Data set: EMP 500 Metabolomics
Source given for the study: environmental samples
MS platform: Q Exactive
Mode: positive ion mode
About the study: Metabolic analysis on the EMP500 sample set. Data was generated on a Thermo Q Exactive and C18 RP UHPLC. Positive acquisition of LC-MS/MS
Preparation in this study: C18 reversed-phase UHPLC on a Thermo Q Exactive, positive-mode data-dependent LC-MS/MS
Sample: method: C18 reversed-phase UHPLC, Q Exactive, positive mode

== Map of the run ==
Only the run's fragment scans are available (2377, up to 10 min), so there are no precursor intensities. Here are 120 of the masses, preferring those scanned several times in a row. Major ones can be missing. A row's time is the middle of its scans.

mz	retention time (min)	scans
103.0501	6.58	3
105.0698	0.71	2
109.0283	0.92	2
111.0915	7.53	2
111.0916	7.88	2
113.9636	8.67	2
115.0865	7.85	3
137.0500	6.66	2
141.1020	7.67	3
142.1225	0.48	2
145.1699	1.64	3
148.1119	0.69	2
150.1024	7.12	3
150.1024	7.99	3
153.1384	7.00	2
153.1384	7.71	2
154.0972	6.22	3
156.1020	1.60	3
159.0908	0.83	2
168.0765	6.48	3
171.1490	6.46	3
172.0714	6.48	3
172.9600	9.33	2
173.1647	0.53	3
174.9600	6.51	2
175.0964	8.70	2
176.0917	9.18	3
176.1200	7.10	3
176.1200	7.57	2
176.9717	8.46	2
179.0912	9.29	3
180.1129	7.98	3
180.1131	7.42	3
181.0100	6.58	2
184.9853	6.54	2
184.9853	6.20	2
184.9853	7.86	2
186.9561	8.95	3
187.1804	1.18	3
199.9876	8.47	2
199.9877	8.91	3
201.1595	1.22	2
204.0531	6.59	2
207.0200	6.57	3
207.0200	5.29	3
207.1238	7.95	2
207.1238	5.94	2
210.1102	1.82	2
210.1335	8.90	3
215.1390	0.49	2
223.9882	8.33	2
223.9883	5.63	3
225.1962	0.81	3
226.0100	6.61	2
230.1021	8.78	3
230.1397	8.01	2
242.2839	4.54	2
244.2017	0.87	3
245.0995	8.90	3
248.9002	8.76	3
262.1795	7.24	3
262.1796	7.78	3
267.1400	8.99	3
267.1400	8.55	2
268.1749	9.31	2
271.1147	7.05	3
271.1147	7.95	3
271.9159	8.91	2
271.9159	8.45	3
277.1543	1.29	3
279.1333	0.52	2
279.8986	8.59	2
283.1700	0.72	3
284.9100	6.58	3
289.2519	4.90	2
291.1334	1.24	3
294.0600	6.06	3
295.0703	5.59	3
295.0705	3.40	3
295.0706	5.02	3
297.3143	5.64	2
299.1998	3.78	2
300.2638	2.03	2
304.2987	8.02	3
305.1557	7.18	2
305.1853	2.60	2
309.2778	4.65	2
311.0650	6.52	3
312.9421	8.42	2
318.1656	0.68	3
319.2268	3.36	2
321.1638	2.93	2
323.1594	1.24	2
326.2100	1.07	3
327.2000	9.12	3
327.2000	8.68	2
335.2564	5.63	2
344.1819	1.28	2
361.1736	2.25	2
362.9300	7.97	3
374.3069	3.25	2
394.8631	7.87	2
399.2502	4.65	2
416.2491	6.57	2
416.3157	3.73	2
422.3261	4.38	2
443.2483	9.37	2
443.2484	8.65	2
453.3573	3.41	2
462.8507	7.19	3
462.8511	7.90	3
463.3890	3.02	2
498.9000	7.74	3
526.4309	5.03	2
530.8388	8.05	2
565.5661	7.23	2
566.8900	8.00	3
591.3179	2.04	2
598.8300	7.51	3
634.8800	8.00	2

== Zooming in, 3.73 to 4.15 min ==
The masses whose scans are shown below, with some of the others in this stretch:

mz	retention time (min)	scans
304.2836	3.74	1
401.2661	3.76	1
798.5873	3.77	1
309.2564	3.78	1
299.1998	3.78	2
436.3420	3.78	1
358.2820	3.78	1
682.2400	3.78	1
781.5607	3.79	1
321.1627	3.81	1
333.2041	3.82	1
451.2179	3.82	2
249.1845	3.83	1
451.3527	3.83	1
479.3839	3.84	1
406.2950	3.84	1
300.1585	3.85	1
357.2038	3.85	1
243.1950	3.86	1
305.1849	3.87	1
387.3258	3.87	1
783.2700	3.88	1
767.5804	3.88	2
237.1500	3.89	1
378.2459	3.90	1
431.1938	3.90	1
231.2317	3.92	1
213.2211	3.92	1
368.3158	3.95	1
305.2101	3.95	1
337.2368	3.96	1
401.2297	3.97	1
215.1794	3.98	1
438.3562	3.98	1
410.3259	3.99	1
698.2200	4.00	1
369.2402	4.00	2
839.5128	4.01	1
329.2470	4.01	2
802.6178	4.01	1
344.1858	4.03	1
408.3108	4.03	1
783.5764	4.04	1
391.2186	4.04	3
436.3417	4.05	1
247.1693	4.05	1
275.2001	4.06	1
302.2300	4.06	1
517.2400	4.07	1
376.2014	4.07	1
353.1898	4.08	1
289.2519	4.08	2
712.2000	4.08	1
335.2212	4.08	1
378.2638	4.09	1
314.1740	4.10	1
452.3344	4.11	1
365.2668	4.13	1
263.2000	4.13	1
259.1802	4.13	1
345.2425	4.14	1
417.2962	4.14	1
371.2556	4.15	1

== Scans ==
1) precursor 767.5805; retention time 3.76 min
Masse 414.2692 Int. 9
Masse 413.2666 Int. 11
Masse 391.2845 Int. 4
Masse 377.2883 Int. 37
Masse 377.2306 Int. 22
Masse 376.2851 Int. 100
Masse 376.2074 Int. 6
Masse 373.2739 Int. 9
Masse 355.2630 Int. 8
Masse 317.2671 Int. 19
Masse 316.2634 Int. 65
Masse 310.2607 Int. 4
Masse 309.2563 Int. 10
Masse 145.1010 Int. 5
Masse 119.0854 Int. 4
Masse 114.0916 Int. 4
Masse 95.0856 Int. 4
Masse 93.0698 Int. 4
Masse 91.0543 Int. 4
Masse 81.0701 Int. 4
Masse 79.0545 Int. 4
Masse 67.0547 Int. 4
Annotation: Ion formula C48H79O7+; adduct and structure open. This ion alone may not settle the call.

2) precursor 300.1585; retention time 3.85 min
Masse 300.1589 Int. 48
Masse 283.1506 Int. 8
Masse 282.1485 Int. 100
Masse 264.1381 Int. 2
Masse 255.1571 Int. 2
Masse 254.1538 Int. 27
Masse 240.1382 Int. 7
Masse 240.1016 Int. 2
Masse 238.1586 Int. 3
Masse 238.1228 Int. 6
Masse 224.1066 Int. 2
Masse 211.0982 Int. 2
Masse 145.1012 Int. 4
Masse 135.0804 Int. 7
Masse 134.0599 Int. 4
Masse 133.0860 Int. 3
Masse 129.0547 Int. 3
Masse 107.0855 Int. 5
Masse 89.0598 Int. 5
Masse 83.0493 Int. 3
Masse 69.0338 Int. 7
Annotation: Ion C18H22NO3+, likely [M+H]+ of C18H21NO3; structure open. Confidence 0.78.
Annotated peaks: m/z 300.1589 precursor; m/z 282.1485 C18H20NO2+ loss of H2O; m/z 254.1538 C17H20NO+ loss of CH2O2; m/z 240.1382 C16H18NO+ loss of C2H4O2; m/z 238.1228 C16H16NO+ loss of C2H6O2; m/z 145.1012 C11H13+; m/z 135.0804 C9H11O+; m/z 134.0599 C8H8NO+; m/z 107.0855 C8H11+; m/z 69.0338 C4H5O+

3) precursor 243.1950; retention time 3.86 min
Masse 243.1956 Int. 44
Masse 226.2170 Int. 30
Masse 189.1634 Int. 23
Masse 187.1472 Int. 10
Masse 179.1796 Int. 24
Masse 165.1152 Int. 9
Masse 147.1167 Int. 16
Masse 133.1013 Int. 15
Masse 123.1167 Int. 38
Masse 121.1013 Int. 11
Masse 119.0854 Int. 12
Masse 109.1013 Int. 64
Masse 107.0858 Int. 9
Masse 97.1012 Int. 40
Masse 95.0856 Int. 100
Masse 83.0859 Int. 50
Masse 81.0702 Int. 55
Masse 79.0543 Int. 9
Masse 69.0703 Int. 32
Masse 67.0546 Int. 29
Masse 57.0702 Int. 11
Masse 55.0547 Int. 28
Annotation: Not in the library, but it fragments like FA 18:2;O offset by -54.0470 = -C4H6. 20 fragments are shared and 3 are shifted. That gives C14H26O3 ([M+H]+). Treat the relationship as a lead only.
Annotated peaks: m/z 243.1956 precursor; m/z 189.1634 C14H21+ loss of 3 H2O; m/z 147.1167 C11H15+; m/z 133.1013 C10H13+; m/z 123.1167 C9H15+; m/z 121.1013 C9H13+; m/z 119.0854 C9H11+; m/z 109.1013 C8H13+; m/z 107.0858 C8H11+; m/z 97.1012 C7H13+; m/z 95.0856 C7H11+; m/z 83.0859 C6H11+; m/z 81.0702 C6H9+; m/z 79.0543 C6H7+; m/z 69.0703 C5H9+; m/z 67.0546 C5H7+; m/z 57.0702 C4H9+; m/z 55.0547 C4H7+

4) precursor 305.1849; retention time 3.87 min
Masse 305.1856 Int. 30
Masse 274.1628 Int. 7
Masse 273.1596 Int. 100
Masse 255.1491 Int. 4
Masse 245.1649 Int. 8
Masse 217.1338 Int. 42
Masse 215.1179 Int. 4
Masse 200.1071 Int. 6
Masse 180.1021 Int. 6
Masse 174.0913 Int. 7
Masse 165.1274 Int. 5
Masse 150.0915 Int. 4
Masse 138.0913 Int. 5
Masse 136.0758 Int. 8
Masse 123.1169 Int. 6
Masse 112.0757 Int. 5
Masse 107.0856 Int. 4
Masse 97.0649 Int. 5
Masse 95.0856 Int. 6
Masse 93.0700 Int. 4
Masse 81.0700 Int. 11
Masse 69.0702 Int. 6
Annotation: Losses from the precursor: CH4O to 273.1596. Fragments with one fitting formula: 138.0913 C8H12NO+, 136.0758 C8H10NO+, 123.1169 C9H15+, 97.0649 C6H9O+, 95.0856 C7H11+, 81.0700 C6H9+, 69.0702 C5H9+. Tentative formulas, best first: C17H25N2O3+ 0.40. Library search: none.

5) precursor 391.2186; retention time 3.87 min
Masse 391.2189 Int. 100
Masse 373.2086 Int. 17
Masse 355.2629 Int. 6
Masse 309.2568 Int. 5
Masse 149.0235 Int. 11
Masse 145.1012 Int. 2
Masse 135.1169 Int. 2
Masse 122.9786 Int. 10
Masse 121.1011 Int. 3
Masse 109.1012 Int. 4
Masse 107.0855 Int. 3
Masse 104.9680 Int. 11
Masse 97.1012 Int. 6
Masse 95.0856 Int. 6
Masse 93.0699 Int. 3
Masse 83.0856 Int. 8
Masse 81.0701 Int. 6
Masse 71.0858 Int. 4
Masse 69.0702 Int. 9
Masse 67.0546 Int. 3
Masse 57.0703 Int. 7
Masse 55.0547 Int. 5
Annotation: Losses from the precursor: H2O to 373.2086. Fragments with one fitting formula: 145.1012 C11H13+, 135.1169 C10H15+, 121.1011 C9H13+, 109.1012 C8H13+, 107.0855 C8H11+, 97.1012 C7H13+, 95.0856 C7H11+, 93.0699 C7H9+, 83.0856 C6H11+, 81.0701 C6H9+, 71.0858 C5H11+, 69.0702 C5H9+, 67.0546 C5H7+, 57.0703 C4H9+, 55.0547 C4H7+. No confident formula. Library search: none.

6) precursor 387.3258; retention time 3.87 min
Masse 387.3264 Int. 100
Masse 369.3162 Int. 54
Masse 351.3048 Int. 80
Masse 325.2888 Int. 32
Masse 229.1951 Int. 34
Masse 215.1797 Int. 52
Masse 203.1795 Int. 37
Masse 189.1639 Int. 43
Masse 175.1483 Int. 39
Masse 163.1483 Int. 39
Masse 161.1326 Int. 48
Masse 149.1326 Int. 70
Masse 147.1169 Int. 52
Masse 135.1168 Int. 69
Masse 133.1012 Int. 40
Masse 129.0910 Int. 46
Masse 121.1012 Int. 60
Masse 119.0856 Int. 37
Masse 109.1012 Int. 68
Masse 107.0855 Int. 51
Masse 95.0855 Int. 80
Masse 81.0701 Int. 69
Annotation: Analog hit: 24(S)-hydroxycholesterol | CC(C)C(O)CCC(C)C1CCC2C3CC=C4CC(O)CCC4(C)C3CCC12C | [M+H-H2O]+ | delta +1.9793 | +O -CH2. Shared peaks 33, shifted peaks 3. Ion formula C26H43O2+. The link is tentative.
Annotated peaks: m/z 387.3264 precursor; m/z 369.3162 C26H41O+ loss of H2O; m/z 229.1951 C17H25+; m/z 215.1797 C16H23+; m/z 203.1795 C15H23+; m/z 189.1639 C14H21+; m/z 175.1483 C13H19+; m/z 163.1483 C12H19+; m/z 161.1326 C12H17+; m/z 149.1326 C11H17+; m/z 147.1169 C11H15+; m/z 135.1168 C10H15+; m/z 133.1012 C10H13+; m/z 129.0910 C7H13O2+; m/z 121.1012 C9H13+; m/z 119.0856 C9H11+; m/z 109.1012 C8H13+; m/z 107.0855 C8H11+; m/z 95.0855 C7H11+; m/z 81.0701 C6H9+

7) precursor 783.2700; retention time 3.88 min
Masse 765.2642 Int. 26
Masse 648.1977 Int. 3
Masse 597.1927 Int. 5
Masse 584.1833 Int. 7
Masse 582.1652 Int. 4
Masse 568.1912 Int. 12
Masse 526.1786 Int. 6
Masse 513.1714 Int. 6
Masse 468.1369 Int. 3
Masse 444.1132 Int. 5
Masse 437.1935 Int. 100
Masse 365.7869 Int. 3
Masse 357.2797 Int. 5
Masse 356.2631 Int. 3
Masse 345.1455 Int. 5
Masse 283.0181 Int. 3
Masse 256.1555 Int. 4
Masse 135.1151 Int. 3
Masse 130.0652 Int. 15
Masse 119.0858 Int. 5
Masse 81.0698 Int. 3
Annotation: Fragments with one fitting formula: 130.0652 C9H8N+, 119.0858 C9H11+. Commonly read as 130.0652 (indole methylene), though other structures fit. No confident formula. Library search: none.

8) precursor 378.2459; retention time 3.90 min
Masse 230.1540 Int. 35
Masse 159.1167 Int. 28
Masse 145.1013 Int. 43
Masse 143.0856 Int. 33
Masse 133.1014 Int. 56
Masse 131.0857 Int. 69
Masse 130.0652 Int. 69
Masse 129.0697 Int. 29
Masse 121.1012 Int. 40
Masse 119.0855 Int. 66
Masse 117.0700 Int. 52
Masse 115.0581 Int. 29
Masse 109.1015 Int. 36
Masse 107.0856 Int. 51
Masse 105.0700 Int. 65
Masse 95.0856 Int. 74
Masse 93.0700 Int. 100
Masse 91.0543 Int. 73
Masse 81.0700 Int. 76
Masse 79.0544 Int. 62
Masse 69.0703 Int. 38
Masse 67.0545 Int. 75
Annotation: Tentative composition C22H36NO2S+. Confidence 0.80.
Annotated peaks: m/z 230.1540 C15H20NO+; m/z 159.1167 C12H15+; m/z 145.1013 C11H13+; m/z 143.0856 C11H11+; m/z 133.1014 C10H13+; m/z 131.0857 C10H11+; m/z 130.0652 C9H8N+; m/z 129.0697 C10H9+; m/z 121.1012 C9H13+; m/z 119.0855 C9H11+; m/z 117.0700 C9H9+; m/z 115.0581 C6H11S+; m/z 109.1015 C8H13+; m/z 107.0856 C8H11+; m/z 105.0700 C8H9+; m/z 95.0856 C7H11+; m/z 93.0700 C7H9+; m/z 91.0543 C7H7+; m/z 81.0700 C6H9+; m/z 79.0544 C6H7+; m/z 69.0703 C5H9+; m/z 67.0545 C5H7+

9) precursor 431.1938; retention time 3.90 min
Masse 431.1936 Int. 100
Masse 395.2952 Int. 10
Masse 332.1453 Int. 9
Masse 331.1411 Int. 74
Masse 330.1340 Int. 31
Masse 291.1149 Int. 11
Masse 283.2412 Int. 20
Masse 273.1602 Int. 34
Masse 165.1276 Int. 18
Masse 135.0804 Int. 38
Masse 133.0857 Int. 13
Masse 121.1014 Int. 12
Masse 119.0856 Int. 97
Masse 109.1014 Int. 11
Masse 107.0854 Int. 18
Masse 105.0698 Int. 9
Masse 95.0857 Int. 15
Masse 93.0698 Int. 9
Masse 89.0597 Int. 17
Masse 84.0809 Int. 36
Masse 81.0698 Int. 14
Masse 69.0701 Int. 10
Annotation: Fragments with one fitting formula: 165.1276 C11H17O+, 135.0804 C9H11O+, 121.1014 C9H13+, 119.0856 C9H11+, 109.1014 C8H13+, 107.0854 C8H11+, 105.0698 C8H9+, 95.0857 C7H11+, 93.0698 C7H9+, 89.0597 C4H9O2+, 84.0809 C5H10N+, 81.0698 C6H9+, 69.0701 C5H9+. Commonly read as 89.0597 (polyethylene glycol unit), 84.0809 (lysine or pipecolate immonium), though other structures fit. No confident formula. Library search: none.

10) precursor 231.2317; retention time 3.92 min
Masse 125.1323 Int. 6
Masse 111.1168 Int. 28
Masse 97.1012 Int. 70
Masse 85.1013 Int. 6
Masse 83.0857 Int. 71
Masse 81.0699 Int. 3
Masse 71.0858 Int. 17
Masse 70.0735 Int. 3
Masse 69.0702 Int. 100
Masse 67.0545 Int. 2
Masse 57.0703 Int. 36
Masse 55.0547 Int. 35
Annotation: Ion C14H31O2+, likely [M+H]+ of C14H30O2; structure open. Confidence 0.98.
Annotated peaks: m/z 125.1323 C9H17+; m/z 111.1168 C8H15+; m/z 97.1012 C7H13+; m/z 85.1013 C6H13+; m/z 83.0857 C6H11+; m/z 71.0858 C5H11+; m/z 69.0702 C5H9+; m/z 57.0703 C4H9+; m/z 55.0547 C4H7+

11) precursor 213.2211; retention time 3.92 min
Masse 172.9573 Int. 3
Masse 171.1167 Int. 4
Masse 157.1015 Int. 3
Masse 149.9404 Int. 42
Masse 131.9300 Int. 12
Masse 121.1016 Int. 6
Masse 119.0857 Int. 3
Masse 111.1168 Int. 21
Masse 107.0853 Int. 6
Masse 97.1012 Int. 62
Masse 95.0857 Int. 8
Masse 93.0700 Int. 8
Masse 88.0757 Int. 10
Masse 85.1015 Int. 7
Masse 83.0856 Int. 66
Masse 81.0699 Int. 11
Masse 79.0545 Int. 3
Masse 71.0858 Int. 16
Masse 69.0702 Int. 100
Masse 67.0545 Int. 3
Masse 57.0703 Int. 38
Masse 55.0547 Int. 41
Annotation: Appears at about the same time as scan 10, and the two masses fit one molecule, C14H30O2, as [M+H]+ there and [M+H-H2O]+ here. The ion is then C14H29O+.
Annotated peaks: m/z 111.1168 C8H15+; m/z 97.1012 C7H13+; m/z 95.0857 C7H11+; m/z 85.1015 C6H13+; m/z 83.0856 C6H11+; m/z 81.0699 C6H9+; m/z 71.0858 C5H11+; m/z 69.0702 C5H9+; m/z 57.0703 C4H9+; m/z 55.0547 C4H7+

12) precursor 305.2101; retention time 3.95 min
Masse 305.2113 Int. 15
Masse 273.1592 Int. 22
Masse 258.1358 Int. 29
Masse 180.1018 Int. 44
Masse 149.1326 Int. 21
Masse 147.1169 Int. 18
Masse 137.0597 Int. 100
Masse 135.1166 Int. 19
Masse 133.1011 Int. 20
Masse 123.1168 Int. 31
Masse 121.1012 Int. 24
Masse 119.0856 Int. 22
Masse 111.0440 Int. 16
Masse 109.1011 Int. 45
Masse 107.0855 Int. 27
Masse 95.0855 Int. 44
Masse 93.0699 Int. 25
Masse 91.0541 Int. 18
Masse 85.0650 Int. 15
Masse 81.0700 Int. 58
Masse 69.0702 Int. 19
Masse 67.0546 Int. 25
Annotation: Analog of FA 18:4; mass difference +27.9949, +CO. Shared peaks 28, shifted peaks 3. Formula C19H28O3, [M+H]+. The link is tentative.
Annotated peaks: m/z 305.2113 precursor; m/z 149.1326 C11H17+; m/z 147.1169 C11H15+; m/z 137.0597 C8H9O2+; m/z 135.1166 C10H15+; m/z 133.1011 C10H13+; m/z 123.1168 C9H15+; m/z 121.1012 C9H13+; m/z 119.0856 C9H11+; m/z 111.0440 C6H7O2+; m/z 109.1011 C8H13+; m/z 107.0855 C8H11+; m/z 95.0855 C7H11+; m/z 93.0699 C7H9+; m/z 91.0541 C7H7+; m/z 85.0650 C5H9O+; m/z 81.0700 C6H9+; m/z 69.0702 C5H9+; m/z 67.0546 C5H7+

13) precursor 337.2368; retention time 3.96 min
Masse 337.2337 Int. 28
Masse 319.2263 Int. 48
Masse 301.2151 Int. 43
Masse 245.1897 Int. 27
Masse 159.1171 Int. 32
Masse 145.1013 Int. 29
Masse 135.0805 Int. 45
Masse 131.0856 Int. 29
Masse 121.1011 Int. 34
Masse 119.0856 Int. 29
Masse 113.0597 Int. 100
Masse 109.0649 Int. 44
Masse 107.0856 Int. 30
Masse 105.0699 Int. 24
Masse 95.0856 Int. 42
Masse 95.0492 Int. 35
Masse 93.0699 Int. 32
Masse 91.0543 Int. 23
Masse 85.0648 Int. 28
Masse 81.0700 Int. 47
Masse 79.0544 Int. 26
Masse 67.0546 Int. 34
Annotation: Ion formula C20H33O4+; adduct and structure open. Confidence 0.99.
Annotated peaks: m/z 337.2337 precursor; m/z 319.2263 C20H31O3+ loss of H2O; m/z 301.2151 C20H29O2+ loss of 2 H2O; m/z 245.1897 C17H25O+ loss of C3H8O3; m/z 159.1171 C12H15+; m/z 145.1013 C11H13+; m/z 135.0805 C9H11O+; m/z 131.0856 C10H11+; m/z 121.1011 C9H13+; m/z 119.0856 C9H11+; m/z 113.0597 C6H9O2+; m/z 109.0649 C7H9O+; m/z 107.0856 C8H11+; m/z 105.0699 C8H9+; m/z 95.0856 C7H11+; m/z 95.0492 C6H7O+; m/z 93.0699 C7H9+; m/z 91.0543 C7H7+; m/z 85.0648 C5H9O+; m/z 81.0700 C6H9+; m/z 79.0544 C6H7+; m/z 67.0546 C5H7+

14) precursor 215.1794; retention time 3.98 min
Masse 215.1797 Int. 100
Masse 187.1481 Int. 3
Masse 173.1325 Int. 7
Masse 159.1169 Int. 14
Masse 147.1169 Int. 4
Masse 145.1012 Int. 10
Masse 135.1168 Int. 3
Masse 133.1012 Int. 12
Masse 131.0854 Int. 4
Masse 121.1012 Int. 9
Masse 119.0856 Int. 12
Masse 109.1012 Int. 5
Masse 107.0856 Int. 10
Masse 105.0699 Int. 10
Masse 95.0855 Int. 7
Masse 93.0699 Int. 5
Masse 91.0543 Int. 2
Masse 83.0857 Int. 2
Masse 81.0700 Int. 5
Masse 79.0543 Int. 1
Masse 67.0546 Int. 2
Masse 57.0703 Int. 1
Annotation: Ion formula C16H23+; adduct and structure open. Confidence 1.00.
Annotated peaks: m/z 215.1797 precursor; m/z 187.1481 C14H19+ loss of C2H4; m/z 173.1325 C13H17+ loss of C3H6; m/z 159.1169 C12H15+ loss of C4H8; m/z 147.1169 C11H15+ loss of C5H8; m/z 145.1012 C11H13+ loss of C5H10; m/z 135.1168 C10H15+ loss of C6H8; m/z 133.1012 C10H13+ loss of C6H10; m/z 131.0854 C10H11+ loss of C6H12; m/z 121.1012 C9H13+ loss of C7H10; m/z 119.0856 C9H11+ loss of C7H12; m/z 109.1012 C8H13+; m/z 107.0856 C8H11+; m/z 105.0699 C8H9+; m/z 95.0855 C7H11+; m/z 93.0699 C7H9+; m/z 91.0543 C7H7+; m/z 83.0857 C6H11+; m/z 81.0700 C6H9+; m/z 79.0543 C6H7+; m/z 67.0546 C5H7+; m/z 57.0703 C4H9+

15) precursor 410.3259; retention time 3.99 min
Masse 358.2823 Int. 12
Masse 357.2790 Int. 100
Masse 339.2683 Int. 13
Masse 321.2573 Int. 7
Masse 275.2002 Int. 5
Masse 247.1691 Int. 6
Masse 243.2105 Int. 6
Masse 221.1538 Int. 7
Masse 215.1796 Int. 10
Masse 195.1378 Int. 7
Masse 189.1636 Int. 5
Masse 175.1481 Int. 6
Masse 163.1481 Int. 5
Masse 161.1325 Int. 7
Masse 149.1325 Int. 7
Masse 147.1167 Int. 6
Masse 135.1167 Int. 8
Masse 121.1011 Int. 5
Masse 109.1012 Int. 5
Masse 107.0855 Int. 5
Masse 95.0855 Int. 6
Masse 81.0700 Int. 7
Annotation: [M+NH4]+ of Deoxycholic acid (C24H40O4); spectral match. CC(CCC(=O)O)C1CCC2C3CCC4CC(O)CCC4(C)C3CC(O)C12C The isomer ChenoDeoxyCholic acid (CC(CCC(=O)O)C1CCC2C3C(O)CC4CC(O)CCC4(C)C3CCC12C) fits about as well. Belongs to Steroids and steroid derivatives.
Annotated peaks: m/z 357.2790 C24H37O2+ loss of 2 H2O + NH3; m/z 339.2683 C24H35O+; m/z 321.2573 C24H33+; m/z 221.1538 C14H21O2+; m/z 215.1796 C16H23+; m/z 195.1378 C12H19O2+; m/z 189.1636 C14H21+; m/z 175.1481 C13H19+; m/z 163.1481 C12H19+; m/z 161.1325 C12H17+; m/z 149.1325 C11H17+; m/z 147.1167 C11H15+; m/z 135.1167 C10H15+; m/z 121.1011 C9H13+; m/z 109.1012 C8H13+; m/z 107.0855 C8H11+; m/z 95.0855 C7H11+; m/z 81.0700 C6H9+

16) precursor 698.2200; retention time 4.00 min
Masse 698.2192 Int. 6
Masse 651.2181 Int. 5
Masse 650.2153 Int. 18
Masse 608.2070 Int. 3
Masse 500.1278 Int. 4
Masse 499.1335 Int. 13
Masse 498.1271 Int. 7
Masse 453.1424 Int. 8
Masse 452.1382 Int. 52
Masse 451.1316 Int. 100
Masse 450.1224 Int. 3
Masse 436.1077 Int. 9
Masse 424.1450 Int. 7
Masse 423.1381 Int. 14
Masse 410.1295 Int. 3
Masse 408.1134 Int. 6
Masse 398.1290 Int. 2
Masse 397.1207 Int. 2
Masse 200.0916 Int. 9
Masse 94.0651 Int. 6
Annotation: Losses from the precursor: CH4S to 650.2153. Fragments with one fitting formula: 94.0651 C6H8N+. Tentative formulas, best first: C31H41NO15P+ 0.12. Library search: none.

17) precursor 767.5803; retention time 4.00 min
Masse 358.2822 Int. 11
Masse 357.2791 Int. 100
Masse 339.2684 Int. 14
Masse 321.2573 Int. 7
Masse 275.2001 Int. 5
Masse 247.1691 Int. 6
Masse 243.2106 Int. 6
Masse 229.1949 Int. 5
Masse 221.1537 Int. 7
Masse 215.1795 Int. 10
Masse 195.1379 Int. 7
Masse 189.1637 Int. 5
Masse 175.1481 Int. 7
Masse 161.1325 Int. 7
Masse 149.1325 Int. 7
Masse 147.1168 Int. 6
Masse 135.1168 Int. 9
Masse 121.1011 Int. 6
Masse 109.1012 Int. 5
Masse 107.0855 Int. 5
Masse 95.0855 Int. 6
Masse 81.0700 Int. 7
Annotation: Tentatively CC(CCC(=O)OC1CCC2(C)C(CCC3C2CC(O)C2(C)C(C(C)CCC(=O)O)CCC32)C1)C1CCC2C3CCC4CC(O)CCC4(C)C3CC(O)C12C or a related isomer (C48H78O7, [M+H]+). Confidence 0.51. Likely class: Steroids and steroid derivatives.
Annotated peaks: m/z 357.2791 C24H37O2+; m/z 339.2684 C24H35O+; m/z 321.2573 C24H33+; m/z 275.2001 C18H27O2+; m/z 247.1691 C16H23O2+; m/z 243.2106 C18H27+; m/z 229.1949 C17H25+; m/z 221.1537 C14H21O2+; m/z 215.1795 C16H23+; m/z 195.1379 C12H19O2+; m/z 189.1637 C14H21+; m/z 175.1481 C13H19+; m/z 161.1325 C12H17+; m/z 149.1325 C11H17+; m/z 147.1168 C11H15+; m/z 135.1168 C10H15+; m/z 121.1011 C9H13+; m/z 109.1012 C8H13+; m/z 107.0855 C8H11+; m/z 95.0855 C7H11+; m/z 81.0700 C6H9+

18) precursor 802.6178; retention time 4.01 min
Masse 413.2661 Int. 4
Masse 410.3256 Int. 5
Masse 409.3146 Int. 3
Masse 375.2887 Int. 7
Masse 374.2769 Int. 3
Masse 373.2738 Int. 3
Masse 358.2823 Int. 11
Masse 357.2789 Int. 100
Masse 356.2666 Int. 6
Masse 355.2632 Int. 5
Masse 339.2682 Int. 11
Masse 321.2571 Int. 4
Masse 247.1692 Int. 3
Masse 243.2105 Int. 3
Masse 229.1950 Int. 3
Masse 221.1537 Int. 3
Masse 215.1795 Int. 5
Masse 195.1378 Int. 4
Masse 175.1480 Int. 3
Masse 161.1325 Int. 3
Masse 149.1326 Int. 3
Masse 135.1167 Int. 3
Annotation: Elutes with scan 15, and together they fit one molecule, C24H40O4, as [M+NH4]+ there and [2M+NH4]+ here. So this ion is probably C48H84NO8+.
Annotated peaks: m/z 410.3256 C24H44NO4+; m/z 375.2887 C24H39O3+; m/z 357.2789 C24H37O2+; m/z 355.2632 C24H35O2+; m/z 339.2682 C24H35O+; m/z 215.1795 C16H23+

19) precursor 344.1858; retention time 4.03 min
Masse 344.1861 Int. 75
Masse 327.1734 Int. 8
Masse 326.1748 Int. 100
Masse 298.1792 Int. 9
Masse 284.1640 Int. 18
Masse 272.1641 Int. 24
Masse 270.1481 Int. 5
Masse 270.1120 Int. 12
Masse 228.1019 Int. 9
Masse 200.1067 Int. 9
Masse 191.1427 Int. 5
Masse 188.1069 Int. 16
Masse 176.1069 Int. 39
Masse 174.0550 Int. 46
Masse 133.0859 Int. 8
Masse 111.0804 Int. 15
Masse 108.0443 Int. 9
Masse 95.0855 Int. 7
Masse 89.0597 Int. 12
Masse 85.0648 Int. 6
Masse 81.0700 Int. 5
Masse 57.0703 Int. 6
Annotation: Ion formula C20H26NO4+; adduct and structure open. Confidence 1.00.
Annotated peaks: m/z 344.1861 precursor; m/z 326.1748 C20H24NO3+ loss of H2O; m/z 298.1792 C19H24NO2+ loss of CH2O2; m/z 284.1640 C18H22NO2+ loss of C2H4O2; m/z 272.1641 C17H22NO2+ loss of C3H4O2; m/z 270.1481 C17H20NO2+ loss of C3H6O2; m/z 270.1120 C16H16NO3+ loss of C4H10O; m/z 228.1019 C14H14NO2+; m/z 200.1067 C13H14NO+; m/z 191.1427 C13H19O+; m/z 188.1069 C12H14NO+; m/z 176.1069 C11H14NO+; m/z 174.0550 C10H8NO2+; m/z 111.0804 C7H11O+; m/z 108.0443 C6H6NO+; m/z 95.0855 C7H11+; m/z 85.0648 C5H9O+; m/z 81.0700 C6H9+; m/z 57.0703 C4H9+

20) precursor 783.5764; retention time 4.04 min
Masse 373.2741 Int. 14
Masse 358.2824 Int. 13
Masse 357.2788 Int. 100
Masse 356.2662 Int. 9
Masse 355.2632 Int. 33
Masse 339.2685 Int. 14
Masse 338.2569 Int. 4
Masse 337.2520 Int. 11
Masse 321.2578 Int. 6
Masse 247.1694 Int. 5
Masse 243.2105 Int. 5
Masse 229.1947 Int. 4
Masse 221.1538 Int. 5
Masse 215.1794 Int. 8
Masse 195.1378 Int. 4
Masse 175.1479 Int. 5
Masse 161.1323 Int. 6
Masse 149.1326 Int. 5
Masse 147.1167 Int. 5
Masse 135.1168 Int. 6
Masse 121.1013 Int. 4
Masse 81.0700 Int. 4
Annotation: Tentatively CC(CCC(=O)O)C1CCC2C3C(O)CC4CC(OC(=O)CCC(C)C5CCC6C7C(O)CC8CC(O)CCC8(C)C7CC(O)C56C)CCC4(C)C3CCC12C or a related isomer (C48H78O8, [M+H]+). Confidence 0.51.
Ranked candidates for C48H78O8 [M+H]+: 38% CC(CCC(=O)O)C1CCC2C3C(O)CC4CC(OC(=O)CCC(C)C5CCC6C7C(O)CC8CC(O)CCC8(C)C7CC(O)C56C)CCC4(C)C3CCC12C; 10% CC(CCC(=O)OC1CCC2(C)C(C1)CC(O)C1C2CC(O)C2(C)C(C(C)CCC(=O)O)CCC12)C1CCC2C3CCC4CC(O)CCC4(C)C3CC(O)C12C; 7% CC(CCC(=O)OC1CCC2(C)C(C1)CC(O)C1C2CC(O)C2(C)C(C(C)CCC(=O)O)CCC12)C1CCC2C3C(O)CC4CC(O)CCC4(C)C3CCC12C; 45% other
Annotated peaks: m/z 373.2741 C24H37O3+; m/z 357.2788 C24H37O2+; m/z 355.2632 C24H35O2+; m/z 339.2685 C24H35O+; m/z 337.2520 C24H33O+; m/z 321.2578 C24H33+; m/z 247.1694 C16H23O2+; m/z 243.2105 C18H27+; m/z 221.1538 C14H21O2+; m/z 215.1794 C16H23+; m/z 195.1378 C12H19O2+; m/z 175.1479 C13H19+; m/z 161.1323 C12H17+; m/z 149.1326 C11H17+; m/z 147.1167 C11H15+; m/z 135.1168 C10H15+; m/z 121.1013 C9H13+; m/z 81.0700 C6H9+

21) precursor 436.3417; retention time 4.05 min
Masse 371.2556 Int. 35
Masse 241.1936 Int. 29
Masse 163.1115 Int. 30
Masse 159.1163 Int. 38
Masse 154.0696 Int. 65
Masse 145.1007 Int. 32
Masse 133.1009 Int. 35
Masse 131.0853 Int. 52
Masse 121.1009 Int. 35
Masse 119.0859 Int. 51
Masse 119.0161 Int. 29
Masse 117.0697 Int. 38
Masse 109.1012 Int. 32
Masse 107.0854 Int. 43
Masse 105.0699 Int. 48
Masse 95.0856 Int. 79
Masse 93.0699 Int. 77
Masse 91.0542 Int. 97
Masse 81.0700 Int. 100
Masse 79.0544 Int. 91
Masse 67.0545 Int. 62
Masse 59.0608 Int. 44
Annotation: Ion formula C26H46NO4+; adduct and structure open. Confidence 0.99.
Annotated peaks: m/z 163.1115 C11H15O+; m/z 159.1163 C12H15+; m/z 145.1007 C11H13+; m/z 133.1009 C10H13+; m/z 131.0853 C10H11+; m/z 121.1009 C9H13+; m/z 119.0859 C9H11+; m/z 117.0697 C9H9+; m/z 109.1012 C8H13+; m/z 107.0854 C8H11+; m/z 105.0699 C8H9+; m/z 95.0856 C7H11+; m/z 93.0699 C7H9+; m/z 91.0542 C7H7+; m/z 81.0700 C6H9+; m/z 79.0544 C6H7+; m/z 67.0545 C5H7+

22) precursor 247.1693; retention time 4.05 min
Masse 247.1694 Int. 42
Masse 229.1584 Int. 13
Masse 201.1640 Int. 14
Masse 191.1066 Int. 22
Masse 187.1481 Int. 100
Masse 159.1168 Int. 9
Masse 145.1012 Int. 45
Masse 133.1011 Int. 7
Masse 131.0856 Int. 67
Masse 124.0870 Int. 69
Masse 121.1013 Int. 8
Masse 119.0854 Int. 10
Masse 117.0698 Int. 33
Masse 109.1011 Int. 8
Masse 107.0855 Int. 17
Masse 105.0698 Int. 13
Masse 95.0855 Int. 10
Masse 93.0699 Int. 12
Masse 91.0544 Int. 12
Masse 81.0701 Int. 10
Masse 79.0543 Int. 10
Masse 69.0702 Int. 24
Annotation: Ion formula C16H23O2+; adduct and structure open. May be an in-source fragment. Confidence 1.00.
Annotated peaks: m/z 247.1694 precursor; m/z 229.1584 C16H21O+ loss of H2O; m/z 201.1640 C15H21+ loss of CH2O2; m/z 191.1066 C12H15O2+ loss of C4H8; m/z 187.1481 C14H19+ loss of C2H4O2; m/z 159.1168 C12H15+ loss of C4H8O2; m/z 145.1012 C11H13+; m/z 133.1011 C10H13+; m/z 131.0856 C10H11+; m/z 121.1013 C9H13+; m/z 119.0854 C9H11+; m/z 117.0698 C9H9+; m/z 109.1011 C8H13+; m/z 107.0855 C8H11+; m/z 105.0698 C8H9+; m/z 95.0855 C7H11+; m/z 93.0699 C7H9+; m/z 91.0544 C7H7+; m/z 81.0701 C6H9+; m/z 79.0543 C6H7+; m/z 69.0702 C5H9+

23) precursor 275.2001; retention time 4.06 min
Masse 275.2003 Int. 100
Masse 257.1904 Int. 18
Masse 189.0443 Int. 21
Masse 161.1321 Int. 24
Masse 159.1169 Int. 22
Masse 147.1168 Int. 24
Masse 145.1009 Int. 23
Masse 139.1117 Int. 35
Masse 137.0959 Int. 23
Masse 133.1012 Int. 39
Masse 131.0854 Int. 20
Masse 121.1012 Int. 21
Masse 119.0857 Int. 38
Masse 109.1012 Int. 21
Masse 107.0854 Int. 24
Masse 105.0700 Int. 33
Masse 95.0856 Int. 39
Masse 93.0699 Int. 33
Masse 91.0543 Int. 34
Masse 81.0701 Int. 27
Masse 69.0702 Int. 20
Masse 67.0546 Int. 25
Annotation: Ion formula C18H27O2+; adduct and structure open. Confidence 1.00. Likely class: Fatty Acyls.
Annotated peaks: m/z 275.2003 precursor; m/z 257.1904 C18H25O+ loss of H2O; m/z 161.1321 C12H17+; m/z 159.1169 C12H15+; m/z 147.1168 C11H15+; m/z 145.1009 C11H13+; m/z 139.1117 C9H15O+; m/z 137.0959 C9H13O+; m/z 133.1012 C10H13+; m/z 131.0854 C10H11+; m/z 121.1012 C9H13+; m/z 119.0857 C9H11+; m/z 109.1012 C8H13+; m/z 107.0854 C8H11+; m/z 105.0700 C8H9+; m/z 95.0856 C7H11+; m/z 93.0699 C7H9+; m/z 91.0543 C7H7+; m/z 81.0701 C6H9+; m/z 69.0702 C5H9+; m/z 67.0546 C5H7+

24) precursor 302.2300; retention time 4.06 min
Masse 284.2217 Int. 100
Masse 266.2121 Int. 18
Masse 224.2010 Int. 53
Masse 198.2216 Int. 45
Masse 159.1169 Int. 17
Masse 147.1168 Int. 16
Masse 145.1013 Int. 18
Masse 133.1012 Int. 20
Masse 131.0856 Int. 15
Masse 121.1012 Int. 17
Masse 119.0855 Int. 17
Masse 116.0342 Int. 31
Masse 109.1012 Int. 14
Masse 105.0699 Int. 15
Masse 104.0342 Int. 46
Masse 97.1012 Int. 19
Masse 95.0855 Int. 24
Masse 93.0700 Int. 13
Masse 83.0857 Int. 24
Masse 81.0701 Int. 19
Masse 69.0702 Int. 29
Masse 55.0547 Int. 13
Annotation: Fragments with one fitting formula: 97.1012 C7H13+, 95.0855 C7H11+, 93.0700 C7H9+, 83.0857 C6H11+, 81.0701 C6H9+, 69.0702 C5H9+, 55.0547 C4H7+. No confident formula. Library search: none.

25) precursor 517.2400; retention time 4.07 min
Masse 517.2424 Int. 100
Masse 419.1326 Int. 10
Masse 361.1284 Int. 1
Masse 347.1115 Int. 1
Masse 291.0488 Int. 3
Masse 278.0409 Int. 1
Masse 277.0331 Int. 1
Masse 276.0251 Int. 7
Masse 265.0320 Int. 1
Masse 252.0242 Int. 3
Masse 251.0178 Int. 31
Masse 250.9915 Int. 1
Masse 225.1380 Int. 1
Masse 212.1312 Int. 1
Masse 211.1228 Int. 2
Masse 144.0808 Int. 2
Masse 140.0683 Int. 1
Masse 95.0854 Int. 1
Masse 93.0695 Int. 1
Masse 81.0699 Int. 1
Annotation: Fragments with one fitting formula: 144.0808 C10H10N+. No confident formula. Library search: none.

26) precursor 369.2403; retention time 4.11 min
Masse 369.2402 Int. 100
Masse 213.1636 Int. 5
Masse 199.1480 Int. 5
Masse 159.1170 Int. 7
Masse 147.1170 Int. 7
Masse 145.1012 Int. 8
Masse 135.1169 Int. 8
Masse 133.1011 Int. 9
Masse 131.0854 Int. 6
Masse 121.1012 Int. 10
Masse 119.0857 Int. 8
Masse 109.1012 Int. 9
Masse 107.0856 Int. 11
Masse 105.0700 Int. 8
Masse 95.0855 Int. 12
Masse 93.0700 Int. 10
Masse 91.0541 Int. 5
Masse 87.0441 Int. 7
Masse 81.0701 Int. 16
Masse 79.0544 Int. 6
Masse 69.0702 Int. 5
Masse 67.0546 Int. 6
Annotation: Ion formula C24H33O3+; adduct and structure open. Confidence 1.00.
Annotated peaks: m/z 369.2402 precursor; m/z 213.1636 C16H21+; m/z 199.1480 C15H19+; m/z 159.1170 C12H15+; m/z 147.1170 C11H15+; m/z 145.1012 C11H13+; m/z 135.1169 C10H15+; m/z 133.1011 C10H13+; m/z 131.0854 C10H11+; m/z 121.1012 C9H13+; m/z 119.0857 C9H11+; m/z 109.1012 C8H13+; m/z 107.0856 C8H11+; m/z 105.0700 C8H9+; m/z 95.0855 C7H11+; m/z 93.0700 C7H9+; m/z 91.0541 C7H7+; m/z 87.0441 C4H7O2+; m/z 81.0701 C6H9+; m/z 79.0544 C6H7+; m/z 69.0702 C5H9+; m/z 67.0546 C5H7+

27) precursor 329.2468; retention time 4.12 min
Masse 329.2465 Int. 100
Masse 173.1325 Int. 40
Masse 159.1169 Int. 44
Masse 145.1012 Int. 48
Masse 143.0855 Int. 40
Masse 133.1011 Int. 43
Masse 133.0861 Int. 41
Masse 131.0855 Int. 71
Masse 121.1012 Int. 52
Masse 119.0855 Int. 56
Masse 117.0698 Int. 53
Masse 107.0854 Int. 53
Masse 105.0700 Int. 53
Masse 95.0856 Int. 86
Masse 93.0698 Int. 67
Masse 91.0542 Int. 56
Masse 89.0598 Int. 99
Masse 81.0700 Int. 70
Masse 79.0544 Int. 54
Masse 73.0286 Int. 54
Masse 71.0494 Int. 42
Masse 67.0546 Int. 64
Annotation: Ion formula C22H33O2+; adduct and structure open. Confidence 1.00.
Annotated peaks: m/z 329.2465 precursor; m/z 173.1325 C13H17+; m/z 159.1169 C12H15+; m/z 145.1012 C11H13+; m/z 143.0855 C11H11+; m/z 133.1011 C10H13+; m/z 131.0855 C10H11+; m/z 121.1012 C9H13+; m/z 119.0855 C9H11+; m/z 117.0698 C9H9+; m/z 107.0854 C8H11+; m/z 105.0700 C8H9+; m/z 95.0856 C7H11+; m/z 93.0698 C7H9+; m/z 91.0542 C7H7+; m/z 81.0700 C6H9+; m/z 79.0544 C6H7+; m/z 73.0286 C3H5O2+; m/z 71.0494 C4H7O+; m/z 67.0546 C5H7+

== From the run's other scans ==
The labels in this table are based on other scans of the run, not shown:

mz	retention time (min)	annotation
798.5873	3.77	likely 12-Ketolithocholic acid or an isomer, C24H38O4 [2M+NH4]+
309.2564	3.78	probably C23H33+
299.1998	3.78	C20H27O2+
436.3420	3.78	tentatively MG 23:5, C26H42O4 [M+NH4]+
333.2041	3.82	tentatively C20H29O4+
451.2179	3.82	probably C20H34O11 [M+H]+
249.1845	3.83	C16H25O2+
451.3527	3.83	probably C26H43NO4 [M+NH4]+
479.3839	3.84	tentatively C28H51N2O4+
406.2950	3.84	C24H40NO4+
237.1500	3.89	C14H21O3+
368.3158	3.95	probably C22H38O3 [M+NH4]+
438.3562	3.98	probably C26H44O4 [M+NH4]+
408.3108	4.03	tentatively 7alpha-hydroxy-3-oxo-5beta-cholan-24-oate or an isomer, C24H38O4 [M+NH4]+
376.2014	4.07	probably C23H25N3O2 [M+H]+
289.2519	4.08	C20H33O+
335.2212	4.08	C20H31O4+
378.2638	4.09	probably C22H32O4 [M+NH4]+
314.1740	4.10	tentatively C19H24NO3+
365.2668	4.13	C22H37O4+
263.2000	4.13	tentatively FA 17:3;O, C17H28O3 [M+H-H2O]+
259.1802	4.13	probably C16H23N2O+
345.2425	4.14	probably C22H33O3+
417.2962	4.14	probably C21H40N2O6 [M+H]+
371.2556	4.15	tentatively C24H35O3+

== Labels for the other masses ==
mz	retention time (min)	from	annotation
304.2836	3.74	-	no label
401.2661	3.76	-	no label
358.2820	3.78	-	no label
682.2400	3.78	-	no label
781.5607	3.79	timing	probably [2M+H]+ of the molecule that gives 798.5873 (likely 12-Ketolithocholic acid or an isomer)
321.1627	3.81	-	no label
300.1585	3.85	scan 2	probably C18H21NO3 [M+H]+
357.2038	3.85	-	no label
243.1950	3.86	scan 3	probably C14H26O3 [M+H]+
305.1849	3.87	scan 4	no label
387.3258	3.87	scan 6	C26H43O2+
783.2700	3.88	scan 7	no label
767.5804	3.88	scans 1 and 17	tentatively CC(CCC(=O)OC1CCC2(C)C(CCC3C2CC(O)C2(C)C(C(C)CCC(=O)O)CCC32)C1)C1CCC2C3CCC4CC(O)CCC4(C)C3CC(O)C12C or an isomer, C48H78O7 [M+H]+
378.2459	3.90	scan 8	tentatively C22H36NO2S+
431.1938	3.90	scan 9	no label
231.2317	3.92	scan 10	probably C14H30O2 [M+H]+
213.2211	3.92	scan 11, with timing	probably [M+H-H2O]+ of the molecule that gives 231.2317 (C14H30O2)
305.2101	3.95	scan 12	probably C19H28O3 [M+H]+
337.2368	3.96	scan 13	C20H33O4+
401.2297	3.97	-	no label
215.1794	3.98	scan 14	C16H23+
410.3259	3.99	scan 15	putatively Deoxycholic acid or an isomer, C24H40O4 [M+NH4]+
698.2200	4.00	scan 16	no label
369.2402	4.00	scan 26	C24H33O3+
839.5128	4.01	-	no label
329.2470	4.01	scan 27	C22H33O2+
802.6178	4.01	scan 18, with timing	probably [2M+NH4]+ of the molecule that gives 410.3259 (putatively Deoxycholic acid or an isomer)
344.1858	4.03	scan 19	C20H26NO4+
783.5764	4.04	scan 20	tentatively CC(CCC(=O)O)C1CCC2C3C(O)CC4CC(OC(=O)CCC(C)C5CCC6C7C(O)CC8CC(O)CCC8(C)C7CC(O)C56C)CCC4(C)C3CCC12C or an isomer, C48H78O8 [M+H]+
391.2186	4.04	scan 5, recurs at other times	no label (perhaps background, or a peak's tail)
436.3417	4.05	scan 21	C26H46NO4+
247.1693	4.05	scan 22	C16H23O2+
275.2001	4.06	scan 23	C18H27O2+
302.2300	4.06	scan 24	no label
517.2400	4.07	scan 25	no label
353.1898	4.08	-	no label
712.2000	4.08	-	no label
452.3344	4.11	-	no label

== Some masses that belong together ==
- At 3.77 min, 2 masses probably come from one molecule, likely 12-Ketolithocholic acid or an isomer (C24H38O4): 798.5873 [2M+NH4]+ and 781.5607 [2M+H]+.
- At 3.92 min, 2 masses probably come from one molecule, C14H30O2: 231.2317 [M+H]+ and 213.2211 [M+H-H2O]+.
- At 3.99 min, 2 masses probably come from one molecule, putatively Deoxycholic acid or an isomer (C24H40O4): 410.3259 [M+NH4]+ and 802.6178 [2M+NH4]+.